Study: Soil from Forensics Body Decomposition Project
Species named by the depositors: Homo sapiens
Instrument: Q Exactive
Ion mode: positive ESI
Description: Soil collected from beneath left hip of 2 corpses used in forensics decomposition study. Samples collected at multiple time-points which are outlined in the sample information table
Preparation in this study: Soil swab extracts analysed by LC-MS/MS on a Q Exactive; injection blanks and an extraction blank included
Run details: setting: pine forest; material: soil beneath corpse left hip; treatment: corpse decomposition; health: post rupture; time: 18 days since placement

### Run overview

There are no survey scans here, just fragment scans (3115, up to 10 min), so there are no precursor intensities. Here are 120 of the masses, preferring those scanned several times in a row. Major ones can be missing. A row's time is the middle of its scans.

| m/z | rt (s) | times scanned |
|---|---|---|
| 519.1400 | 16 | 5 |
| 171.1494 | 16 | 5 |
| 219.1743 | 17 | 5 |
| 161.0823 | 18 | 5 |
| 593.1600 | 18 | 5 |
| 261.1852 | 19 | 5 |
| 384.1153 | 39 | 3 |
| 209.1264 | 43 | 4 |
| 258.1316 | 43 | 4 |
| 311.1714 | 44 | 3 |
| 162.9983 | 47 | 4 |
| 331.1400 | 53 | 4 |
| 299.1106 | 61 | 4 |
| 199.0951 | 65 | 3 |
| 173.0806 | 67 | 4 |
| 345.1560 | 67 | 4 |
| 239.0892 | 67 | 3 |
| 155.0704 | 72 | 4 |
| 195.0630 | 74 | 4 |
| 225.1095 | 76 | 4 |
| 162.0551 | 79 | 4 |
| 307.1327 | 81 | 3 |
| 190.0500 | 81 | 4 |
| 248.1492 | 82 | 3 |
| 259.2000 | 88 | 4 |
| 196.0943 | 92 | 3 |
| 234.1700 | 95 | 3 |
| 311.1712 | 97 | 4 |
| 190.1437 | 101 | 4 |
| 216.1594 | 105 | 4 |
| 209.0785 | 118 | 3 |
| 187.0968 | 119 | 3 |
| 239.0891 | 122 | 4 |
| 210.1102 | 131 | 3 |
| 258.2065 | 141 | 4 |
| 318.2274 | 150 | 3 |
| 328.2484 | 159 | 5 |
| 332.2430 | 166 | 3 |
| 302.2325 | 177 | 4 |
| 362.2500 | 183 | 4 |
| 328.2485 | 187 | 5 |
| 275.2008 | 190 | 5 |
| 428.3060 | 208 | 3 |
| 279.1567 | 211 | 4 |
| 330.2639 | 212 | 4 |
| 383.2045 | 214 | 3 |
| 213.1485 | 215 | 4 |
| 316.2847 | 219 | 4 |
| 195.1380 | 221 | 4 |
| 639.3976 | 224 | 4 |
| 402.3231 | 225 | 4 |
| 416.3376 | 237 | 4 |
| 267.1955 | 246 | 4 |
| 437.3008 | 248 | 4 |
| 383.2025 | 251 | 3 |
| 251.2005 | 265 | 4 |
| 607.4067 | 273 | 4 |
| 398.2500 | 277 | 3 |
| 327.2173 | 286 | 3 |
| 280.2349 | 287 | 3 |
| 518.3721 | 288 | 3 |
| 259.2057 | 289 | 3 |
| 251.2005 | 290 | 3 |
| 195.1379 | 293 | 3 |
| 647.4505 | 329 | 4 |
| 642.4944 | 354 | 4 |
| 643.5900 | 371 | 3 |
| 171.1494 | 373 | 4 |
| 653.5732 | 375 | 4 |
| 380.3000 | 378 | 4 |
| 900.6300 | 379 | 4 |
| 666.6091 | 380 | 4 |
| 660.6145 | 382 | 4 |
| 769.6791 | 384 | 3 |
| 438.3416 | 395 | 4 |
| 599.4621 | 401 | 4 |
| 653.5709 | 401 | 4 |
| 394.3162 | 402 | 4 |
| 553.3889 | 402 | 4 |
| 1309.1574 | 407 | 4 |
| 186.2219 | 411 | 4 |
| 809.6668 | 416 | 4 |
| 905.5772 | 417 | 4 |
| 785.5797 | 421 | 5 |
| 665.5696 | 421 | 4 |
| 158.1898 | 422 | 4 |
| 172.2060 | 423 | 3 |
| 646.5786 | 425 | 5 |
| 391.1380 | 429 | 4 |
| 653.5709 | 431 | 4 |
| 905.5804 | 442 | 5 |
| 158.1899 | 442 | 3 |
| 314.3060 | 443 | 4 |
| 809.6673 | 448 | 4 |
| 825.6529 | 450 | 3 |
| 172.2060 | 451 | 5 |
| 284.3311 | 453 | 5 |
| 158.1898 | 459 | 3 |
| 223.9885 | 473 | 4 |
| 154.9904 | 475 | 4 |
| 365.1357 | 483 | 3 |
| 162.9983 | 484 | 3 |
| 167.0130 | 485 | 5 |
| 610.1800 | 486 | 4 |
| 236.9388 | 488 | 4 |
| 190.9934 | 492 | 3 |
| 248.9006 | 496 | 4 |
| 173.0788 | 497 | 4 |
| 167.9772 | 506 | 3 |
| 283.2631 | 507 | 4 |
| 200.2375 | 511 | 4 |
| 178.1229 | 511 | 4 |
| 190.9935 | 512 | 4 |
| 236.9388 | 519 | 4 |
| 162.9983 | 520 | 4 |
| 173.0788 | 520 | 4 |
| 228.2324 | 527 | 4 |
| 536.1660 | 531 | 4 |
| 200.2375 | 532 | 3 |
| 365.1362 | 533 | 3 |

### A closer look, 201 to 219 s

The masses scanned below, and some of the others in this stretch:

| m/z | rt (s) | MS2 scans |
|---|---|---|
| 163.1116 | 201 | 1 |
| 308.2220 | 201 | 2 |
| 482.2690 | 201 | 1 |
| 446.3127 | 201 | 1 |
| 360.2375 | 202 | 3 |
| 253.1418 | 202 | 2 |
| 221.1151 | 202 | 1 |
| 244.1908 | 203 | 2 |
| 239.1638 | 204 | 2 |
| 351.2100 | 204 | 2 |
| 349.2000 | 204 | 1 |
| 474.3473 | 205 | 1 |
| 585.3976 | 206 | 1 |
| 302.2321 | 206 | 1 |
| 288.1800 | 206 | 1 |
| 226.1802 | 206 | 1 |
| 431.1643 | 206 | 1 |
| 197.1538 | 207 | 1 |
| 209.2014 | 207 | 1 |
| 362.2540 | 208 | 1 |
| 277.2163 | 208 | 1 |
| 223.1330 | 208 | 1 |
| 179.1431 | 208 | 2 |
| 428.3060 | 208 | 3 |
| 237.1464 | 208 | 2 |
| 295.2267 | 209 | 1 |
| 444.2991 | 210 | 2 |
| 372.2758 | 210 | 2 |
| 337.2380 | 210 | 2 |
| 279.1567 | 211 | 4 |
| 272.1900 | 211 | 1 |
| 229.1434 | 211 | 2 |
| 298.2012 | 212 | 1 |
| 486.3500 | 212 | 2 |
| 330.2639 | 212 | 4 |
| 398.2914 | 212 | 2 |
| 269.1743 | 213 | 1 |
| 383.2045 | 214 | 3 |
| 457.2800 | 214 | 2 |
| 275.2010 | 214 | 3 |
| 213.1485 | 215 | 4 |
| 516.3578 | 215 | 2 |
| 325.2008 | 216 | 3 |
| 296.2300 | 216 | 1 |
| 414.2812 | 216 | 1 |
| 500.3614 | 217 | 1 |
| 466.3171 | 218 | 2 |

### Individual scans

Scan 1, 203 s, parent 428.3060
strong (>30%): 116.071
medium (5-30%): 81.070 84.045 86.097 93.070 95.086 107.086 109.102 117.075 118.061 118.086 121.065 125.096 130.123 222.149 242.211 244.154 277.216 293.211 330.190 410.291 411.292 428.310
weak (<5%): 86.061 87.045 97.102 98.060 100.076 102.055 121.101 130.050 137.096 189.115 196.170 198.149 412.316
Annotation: Fragments with one fitting formula: 130.123 C7H16NO+, 121.065 C8H9O+, 118.086 C5H12NO2+, 116.071 C5H10NO2+, 109.102 C8H13+, 107.086 C8H11+, 95.086 C7H11+, 93.070 C7H9+, 86.097 C5H12N+, 84.045 C4H6NO+, 81.070 C6H9+.

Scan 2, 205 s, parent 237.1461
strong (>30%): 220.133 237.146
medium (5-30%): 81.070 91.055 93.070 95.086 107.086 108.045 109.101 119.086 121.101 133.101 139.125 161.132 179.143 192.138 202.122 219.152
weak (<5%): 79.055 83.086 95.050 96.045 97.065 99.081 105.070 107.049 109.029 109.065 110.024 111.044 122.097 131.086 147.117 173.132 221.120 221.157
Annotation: Ion formula probably C12H22NaO3+. Another ion of the same compound would help confirm this. Estimated probability 0.86.
Assigned peaks: 79.055: C6H7+; 81.070: C6H9+; 83.086: C6H11+; 91.055: C7H7+; 93.070: C7H9+; 95.050: C6H7O+; 95.086: C7H11+; 97.065: C6H9O+; 99.081: C6H11O+; 105.070: C8H9+; 107.049: C7H7O+; 107.086: C8H11+; 109.065: C7H9O+; 109.101: C8H13+; 111.044: C6H7O2+; 119.086: C9H11+; 131.086: C10H11+; 147.117: C11H15+; 161.132: C12H17+; 179.143: C12H19O+; 237.146: precursor

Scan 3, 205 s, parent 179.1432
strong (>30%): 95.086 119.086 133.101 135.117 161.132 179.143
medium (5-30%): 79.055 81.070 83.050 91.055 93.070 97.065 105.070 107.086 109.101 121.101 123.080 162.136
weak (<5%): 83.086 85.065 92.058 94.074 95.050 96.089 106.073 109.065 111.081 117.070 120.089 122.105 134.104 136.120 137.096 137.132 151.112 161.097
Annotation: Composition C12H19O+; not identified further. Estimated probability 1.00.
Assigned peaks: 79.055: C6H7+; 81.070: C6H9+; 83.050: C5H7O+; 91.055: C7H7+; 93.070: C7H9+; 95.086: C7H11+; 97.065: C6H9O+; 105.070: C8H9+; 107.086: C8H11+; 109.065: C7H9O+; 109.101: C8H13+; 119.086: C9H11+; 123.080: C8H11O+; 161.132: C12H17+; 179.143: precursor

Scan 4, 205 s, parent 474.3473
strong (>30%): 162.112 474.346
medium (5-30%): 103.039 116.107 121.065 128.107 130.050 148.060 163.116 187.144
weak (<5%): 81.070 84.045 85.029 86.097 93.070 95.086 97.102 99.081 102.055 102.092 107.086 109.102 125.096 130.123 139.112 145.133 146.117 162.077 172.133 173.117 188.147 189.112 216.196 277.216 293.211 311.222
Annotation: Fragments with one fitting formula: 130.050 C5H8NO3+, 128.107 C7H14NO+, 121.065 C8H9O+, 116.107 C6H14NO+, 103.039 C4H7O3+.

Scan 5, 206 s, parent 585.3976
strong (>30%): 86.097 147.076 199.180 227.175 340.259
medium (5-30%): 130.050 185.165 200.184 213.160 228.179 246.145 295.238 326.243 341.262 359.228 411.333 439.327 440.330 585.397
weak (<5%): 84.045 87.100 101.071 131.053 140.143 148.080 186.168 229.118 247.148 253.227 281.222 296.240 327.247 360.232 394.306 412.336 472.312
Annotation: Ion C28H53N6O7+, likely [M+H]+ of C28H52N6O7; structure open. Estimated probability 0.99. Class: Carboxylic acids and derivatives.
Assigned peaks: 86.097: C5H12N+; 130.050: C5H8NO3+; 147.076: C5H11N2O3+; 185.165: C10H21N2O+; 199.180: C11H23N2O+; 213.160: C11H21N2O2+; 227.175: C12H23N2O2+; 246.145: C10H20N3O4+; 295.238: C17H31N2O2+; 340.259: C18H34N3O3+; 359.228: C16H31N4O5+; 411.333: C22H43N4O3+; 439.327: C23H43N4O4+; 585.397: precursor

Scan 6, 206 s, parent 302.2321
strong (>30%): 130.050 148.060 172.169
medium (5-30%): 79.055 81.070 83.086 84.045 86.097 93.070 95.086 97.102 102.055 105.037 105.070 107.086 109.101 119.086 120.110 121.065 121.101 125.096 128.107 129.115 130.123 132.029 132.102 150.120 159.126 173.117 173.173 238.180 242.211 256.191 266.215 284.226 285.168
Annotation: Ion formula probably C16H32NO4+. Estimated probability 0.83.
Assigned peaks: 79.055: C6H7+; 81.070: C6H9+; 83.086: C6H11+; 84.045: C4H6NO+; 86.097: C5H12N+; 93.070: C7H9+; 95.086: C7H11+; 97.102: C7H13+; 102.055: C4H8NO2+; 105.070: C8H9+; 107.086: C8H11+; 109.101: C8H13+; 119.086: C9H11+; 121.065: C8H9O+; 128.107: C7H14NO+; 130.050: C5H8NO3+; 130.123: C7H16NO+; 132.029: C4H6NO4+; 132.102: C6H14NO2+; 148.060: C5H10NO4+; 172.169: C10H22NO+; 173.117: C9H17O3+; 238.180: C14H24NO2+; 242.211: C14H28NO2+; 256.191: C14H26NO3+

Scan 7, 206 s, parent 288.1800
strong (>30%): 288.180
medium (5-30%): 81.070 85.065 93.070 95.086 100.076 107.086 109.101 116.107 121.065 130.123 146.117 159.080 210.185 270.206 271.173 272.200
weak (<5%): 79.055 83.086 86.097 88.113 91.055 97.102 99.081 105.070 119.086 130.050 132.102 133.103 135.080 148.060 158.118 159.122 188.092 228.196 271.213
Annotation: Ion formula probably C14H26NO5+. Estimated probability 0.63.
Assigned peaks: 79.055: C6H7+; 81.070: C6H9+; 83.086: C6H11+; 85.065: C5H9O+; 86.097: C5H12N+; 88.113: C5H14N+; 91.055: C7H7+; 93.070: C7H9+; 95.086: C7H11+; 97.102: C7H13+; 99.081: C6H11O+; 100.076: C5H10NO+; 105.070: C8H9+; 107.086: C8H11+; 109.101: C8H13+; 116.107: C6H14NO+; 119.086: C9H11+; 121.065: C8H9O+; 130.050: C5H8NO3+; 130.123: C7H16NO+; 132.102: C6H14NO2+; 135.080: C9H11O+; 146.117: C7H16NO2+; 148.060: C5H10NO4+; 158.118: C8H16NO2+; 159.080: C11H11O+; 188.092: C8H14NO4+; 210.185: C13H24NO+; 288.180: precursor

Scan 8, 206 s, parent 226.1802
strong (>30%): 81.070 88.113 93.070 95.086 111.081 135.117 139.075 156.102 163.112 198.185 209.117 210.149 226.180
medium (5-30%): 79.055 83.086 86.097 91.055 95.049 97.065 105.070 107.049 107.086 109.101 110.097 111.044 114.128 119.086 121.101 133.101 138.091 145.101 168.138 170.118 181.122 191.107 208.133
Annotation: Composition C13H24NO2+; not identified further. Another ion of the same compound would help confirm this. Estimated probability 0.98.
Assigned peaks: 79.055: C6H7+; 81.070: C6H9+; 83.086: C6H11+; 86.097: C5H12N+; 88.113: C5H14N+; 91.055: C7H7+; 93.070: C7H9+; 95.049: C6H7O+; 95.086: C7H11+; 97.065: C6H9O+; 105.070: C8H9+; 107.049: C7H7O+; 107.086: C8H11+; 109.101: C8H13+; 110.097: C7H12N+; 111.044: C6H7O2+; 111.081: C7H11O+; 114.128: C7H16N+; 119.086: C9H11+; 138.091: C8H12NO+; 139.075: C8H11O2+; 145.101: C11H13+; 156.102: C8H14NO2+; 163.112: C11H15O+; 168.138: C10H18NO+; 170.118: C9H16NO2+; 181.122: C11H17O2+; 198.185: C12H24NO+; 210.149: C12H20NO2+; 226.180: precursor

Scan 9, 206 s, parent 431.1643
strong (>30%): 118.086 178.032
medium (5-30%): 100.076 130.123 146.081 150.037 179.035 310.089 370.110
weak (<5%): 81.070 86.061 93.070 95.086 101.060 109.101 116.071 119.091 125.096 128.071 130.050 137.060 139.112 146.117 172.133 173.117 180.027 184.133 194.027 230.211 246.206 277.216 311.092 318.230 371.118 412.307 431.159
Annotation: Fragments with one fitting formula: 146.081 C6H12NO3+, 130.123 C7H16NO+, 118.086 C5H12NO2+, 100.076 C5H10NO+. Formula candidates: C22H27N2O5S+, score 0.09.

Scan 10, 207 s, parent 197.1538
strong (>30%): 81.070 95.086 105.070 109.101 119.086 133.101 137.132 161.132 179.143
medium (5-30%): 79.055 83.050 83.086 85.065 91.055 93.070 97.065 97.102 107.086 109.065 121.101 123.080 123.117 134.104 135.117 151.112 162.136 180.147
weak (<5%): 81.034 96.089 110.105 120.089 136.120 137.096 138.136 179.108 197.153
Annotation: Level 3: related to the [M+H-H2O]+ ion of 3-hydroxylauric acid, CCCCCCCCCC(O)CC(=O)O, with -H2 (-2.0157 Da). That gives C12H21O2+. Treat the relationship as a lead only.
Assigned peaks: 79.055: C6H7+; 81.034: C5H5O+; 81.070: C6H9+; 83.050: C5H7O+; 83.086: C6H11+; 85.065: C5H9O+; 91.055: C7H7+; 93.070: C7H9+; 95.086: C7H11+; 97.065: C6H9O+; 97.102: C7H13+; 105.070: C8H9+; 107.086: C8H11+; 109.065: C7H9O+; 109.101: C8H13+; 119.086: C9H11+; 123.080: C8H11O+; 123.117: C9H15+; 137.096: C9H13O+; 137.132: C10H17+; 161.132: C12H17+; 179.143: C12H19O+; 197.153: precursor

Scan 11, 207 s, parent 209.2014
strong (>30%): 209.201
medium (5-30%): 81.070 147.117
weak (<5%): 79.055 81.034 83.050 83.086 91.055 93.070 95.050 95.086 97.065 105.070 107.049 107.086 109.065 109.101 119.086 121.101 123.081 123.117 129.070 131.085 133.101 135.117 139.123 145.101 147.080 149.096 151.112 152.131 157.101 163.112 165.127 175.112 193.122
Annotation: Ion formula probably C13H25N2+.

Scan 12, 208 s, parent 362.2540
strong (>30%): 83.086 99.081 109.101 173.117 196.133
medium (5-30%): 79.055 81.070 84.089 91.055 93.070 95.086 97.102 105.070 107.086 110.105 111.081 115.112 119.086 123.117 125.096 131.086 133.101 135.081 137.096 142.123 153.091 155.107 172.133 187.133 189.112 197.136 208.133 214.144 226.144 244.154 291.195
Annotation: Formula candidates: C18H36NO6+, score 0.85. Under C18H36NO6+: fragment formulas: 244.154 C12H22NO4+, 214.144 C11H20NO3+, 196.133 C11H18NO2+, 189.112 C9H17O4+, 187.133 C10H19O3+, 173.117 C9H17O3+, 172.133 C9H18NO2+, 155.107 C9H15O2+, 153.091 C9H13O2+, 137.096 C9H13O+, 135.081 C9H11O+, 131.086 C10H11+, 123.117 C9H15+, 119.086 C9H11+, 115.112 C7H15O+, 111.081 C7H11O+, 109.101 C8H13+, 107.086 C8H11+, 105.070 C8H9+, 99.081 C6H11O+, 97.102 C7H13+, 95.086 C7H11+, 93.070 C7H9+, 91.055 C7H7+, 83.086 C6H11+, 81.070 C6H9+, 79.055 C6H7+.

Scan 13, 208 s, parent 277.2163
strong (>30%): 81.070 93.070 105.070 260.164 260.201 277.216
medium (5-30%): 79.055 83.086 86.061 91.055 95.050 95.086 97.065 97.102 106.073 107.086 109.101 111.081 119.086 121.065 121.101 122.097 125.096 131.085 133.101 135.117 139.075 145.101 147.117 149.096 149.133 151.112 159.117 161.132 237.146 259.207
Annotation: Composition C18H29O2+; not identified further. Estimated probability 1.00.
Assigned peaks: 79.055: C6H7+; 81.070: C6H9+; 83.086: C6H11+; 91.055: C7H7+; 93.070: C7H9+; 95.050: C6H7O+; 95.086: C7H11+; 97.065: C6H9O+; 97.102: C7H13+; 105.070: C8H9+; 107.086: C8H11+; 109.101: C8H13+; 111.081: C7H11O+; 119.086: C9H11+; 121.065: C8H9O+; 131.085: C10H11+; 139.075: C8H11O2+; 145.101: C11H13+; 147.117: C11H15+; 149.096: C10H13O+; 149.133: C11H17+; 151.112: C10H15O+; 159.117: C12H15+; 161.132: C12H17+; 259.207: C18H27O+; 277.216: precursor

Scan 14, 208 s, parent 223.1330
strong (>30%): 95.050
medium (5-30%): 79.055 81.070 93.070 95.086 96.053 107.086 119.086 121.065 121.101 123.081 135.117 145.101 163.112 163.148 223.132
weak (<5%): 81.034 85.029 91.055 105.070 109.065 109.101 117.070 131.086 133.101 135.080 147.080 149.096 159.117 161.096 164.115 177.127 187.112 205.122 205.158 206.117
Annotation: Composition C13H19O3+; not identified further. Estimated probability 0.99.
Assigned peaks: 79.055: C6H7+; 81.034: C5H5O+; 81.070: C6H9+; 91.055: C7H7+; 93.070: C7H9+; 95.050: C6H7O+; 95.086: C7H11+; 107.086: C8H11+; 109.065: C7H9O+; 109.101: C8H13+; 119.086: C9H11+; 121.065: C8H9O+; 123.081: C8H11O+; 135.080: C9H11O+; 145.101: C11H13+; 147.080: C10H11O+; 163.112: C11H15O+; 223.132: precursor

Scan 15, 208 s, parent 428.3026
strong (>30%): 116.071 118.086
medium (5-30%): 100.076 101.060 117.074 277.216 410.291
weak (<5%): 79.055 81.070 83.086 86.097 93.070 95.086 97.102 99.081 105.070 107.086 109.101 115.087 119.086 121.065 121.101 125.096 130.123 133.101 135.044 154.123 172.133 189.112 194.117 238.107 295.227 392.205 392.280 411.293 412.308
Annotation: Fragments with one fitting formula: 118.086 C5H12NO2+, 116.071 C5H10NO2+, 101.060 C5H9O2+, 100.076 C5H10NO+.

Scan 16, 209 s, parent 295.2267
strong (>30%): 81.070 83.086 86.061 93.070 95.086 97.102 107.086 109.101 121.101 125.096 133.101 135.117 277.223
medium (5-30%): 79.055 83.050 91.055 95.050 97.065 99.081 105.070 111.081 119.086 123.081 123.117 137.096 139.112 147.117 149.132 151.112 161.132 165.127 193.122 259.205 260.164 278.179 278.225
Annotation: Composition C18H31O3+; not identified further. Estimated probability 1.00.
Assigned peaks: 79.055: C6H7+; 81.070: C6H9+; 83.050: C5H7O+; 83.086: C6H11+; 91.055: C7H7+; 93.070: C7H9+; 95.050: C6H7O+; 95.086: C7H11+; 97.065: C6H9O+; 97.102: C7H13+; 99.081: C6H11O+; 105.070: C8H9+; 107.086: C8H11+; 109.101: C8H13+; 111.081: C7H11O+; 119.086: C9H11+; 123.081: C8H11O+; 123.117: C9H15+; 137.096: C9H13O+; 139.112: C9H15O+; 147.117: C11H15+; 149.132: C11H17+; 151.112: C10H15O+; 161.132: C12H17+; 165.127: C11H17O+; 193.122: C12H17O2+; 259.205: C18H27O+

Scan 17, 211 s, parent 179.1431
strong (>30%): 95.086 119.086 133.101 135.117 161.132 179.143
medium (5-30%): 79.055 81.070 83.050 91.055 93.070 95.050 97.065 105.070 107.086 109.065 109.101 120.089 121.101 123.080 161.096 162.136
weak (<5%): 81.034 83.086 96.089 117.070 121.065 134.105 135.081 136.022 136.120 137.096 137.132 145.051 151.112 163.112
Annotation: Composition C12H19O+; not identified further. Estimated probability 1.00.
Assigned peaks: 79.055: C6H7+; 81.034: C5H5O+; 81.070: C6H9+; 83.050: C5H7O+; 91.055: C7H7+; 93.070: C7H9+; 95.050: C6H7O+; 95.086: C7H11+; 97.065: C6H9O+; 105.070: C8H9+; 107.086: C8H11+; 109.065: C7H9O+; 109.101: C8H13+; 117.070: C9H9+; 119.086: C9H11+; 121.065: C8H9O+; 123.080: C8H11O+; 135.081: C9H11O+; 137.096: C9H13O+; 137.132: C10H17+; 161.132: C12H17+; 179.143: precursor

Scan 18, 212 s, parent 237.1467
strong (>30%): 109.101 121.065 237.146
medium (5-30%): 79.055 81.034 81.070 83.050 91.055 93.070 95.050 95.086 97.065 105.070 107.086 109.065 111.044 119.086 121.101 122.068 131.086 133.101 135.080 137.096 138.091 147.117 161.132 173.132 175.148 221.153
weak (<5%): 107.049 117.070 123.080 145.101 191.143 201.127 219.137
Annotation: Ion formula probably C12H22NaO3+. The call may need more than this one scan. Estimated probability 0.77.
Assigned peaks: 79.055: C6H7+; 81.034: C5H5O+; 81.070: C6H9+; 83.050: C5H7O+; 91.055: C7H7+; 93.070: C7H9+; 95.050: C6H7O+; 95.086: C7H11+; 97.065: C6H9O+; 105.070: C8H9+; 107.049: C7H7O+; 107.086: C8H11+; 109.065: C7H9O+; 109.101: C8H13+; 111.044: C6H7O2+; 117.070: C9H9+; 119.086: C9H11+; 121.065: C8H9O+; 123.080: C8H11O+; 131.086: C10H11+; 135.080: C9H11O+; 137.096: C9H13O+; 145.101: C11H13+; 147.117: C11H15+; 161.132: C12H17+; 237.146: precursor

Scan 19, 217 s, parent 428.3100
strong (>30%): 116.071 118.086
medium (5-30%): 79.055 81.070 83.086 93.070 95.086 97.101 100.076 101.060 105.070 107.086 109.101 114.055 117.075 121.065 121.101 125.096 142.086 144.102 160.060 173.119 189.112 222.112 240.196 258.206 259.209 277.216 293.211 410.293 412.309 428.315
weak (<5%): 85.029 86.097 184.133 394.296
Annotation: Fragments with one fitting formula: 121.065 C8H9O+, 118.086 C5H12NO2+, 116.071 C5H10NO2+, 114.055 C5H8NO2+, 109.101 C8H13+, 107.086 C8H11+, 105.070 C8H9+, 101.060 C5H9O2+, 100.076 C5H10NO+, 97.101 C7H13+, 95.086 C7H11+, 93.070 C7H9+, 83.086 C6H11+, 81.070 C6H9+, 79.055 C6H7+.

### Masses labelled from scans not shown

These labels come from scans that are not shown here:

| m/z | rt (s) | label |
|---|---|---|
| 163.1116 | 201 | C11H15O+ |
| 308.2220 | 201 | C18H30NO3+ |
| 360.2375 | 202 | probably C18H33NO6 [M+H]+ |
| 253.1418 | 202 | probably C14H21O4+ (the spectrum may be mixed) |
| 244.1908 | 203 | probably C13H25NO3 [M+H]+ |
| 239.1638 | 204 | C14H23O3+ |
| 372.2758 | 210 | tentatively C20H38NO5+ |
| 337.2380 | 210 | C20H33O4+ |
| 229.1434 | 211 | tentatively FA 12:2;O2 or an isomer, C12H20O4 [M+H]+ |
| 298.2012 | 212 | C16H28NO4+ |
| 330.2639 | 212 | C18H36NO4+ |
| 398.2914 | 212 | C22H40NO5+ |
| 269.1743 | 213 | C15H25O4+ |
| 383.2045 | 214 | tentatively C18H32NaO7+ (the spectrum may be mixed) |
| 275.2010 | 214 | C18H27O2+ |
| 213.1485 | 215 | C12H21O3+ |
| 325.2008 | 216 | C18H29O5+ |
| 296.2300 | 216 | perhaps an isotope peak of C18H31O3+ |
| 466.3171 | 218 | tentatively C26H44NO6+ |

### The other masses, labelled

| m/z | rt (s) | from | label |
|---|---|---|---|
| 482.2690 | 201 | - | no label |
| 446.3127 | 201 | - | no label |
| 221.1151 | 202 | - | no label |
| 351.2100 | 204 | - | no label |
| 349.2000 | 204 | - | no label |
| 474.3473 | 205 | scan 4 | no label |
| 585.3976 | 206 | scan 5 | probably C28H52N6O7 [M+H]+ |
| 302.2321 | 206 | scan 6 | tentatively C16H32NO4+ |
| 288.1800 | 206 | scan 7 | tentatively C14H26NO5+ |
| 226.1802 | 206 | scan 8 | probably C13H24NO2+ |
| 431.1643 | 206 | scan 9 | no label |
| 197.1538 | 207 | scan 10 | C12H21O2+ |
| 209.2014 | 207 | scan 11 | tentatively C13H25N2+ |
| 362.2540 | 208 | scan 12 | no label |
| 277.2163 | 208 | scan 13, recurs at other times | C18H29O2+ (perhaps background, or a peak's tail) |
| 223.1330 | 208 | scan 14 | C13H19O3+ |
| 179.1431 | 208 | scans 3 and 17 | C12H19O+ |
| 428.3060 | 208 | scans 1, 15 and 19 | no label |
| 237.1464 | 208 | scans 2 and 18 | tentatively C12H22NaO3+ |
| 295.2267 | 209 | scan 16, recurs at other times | C18H31O3+ (perhaps background, or a peak's tail) |
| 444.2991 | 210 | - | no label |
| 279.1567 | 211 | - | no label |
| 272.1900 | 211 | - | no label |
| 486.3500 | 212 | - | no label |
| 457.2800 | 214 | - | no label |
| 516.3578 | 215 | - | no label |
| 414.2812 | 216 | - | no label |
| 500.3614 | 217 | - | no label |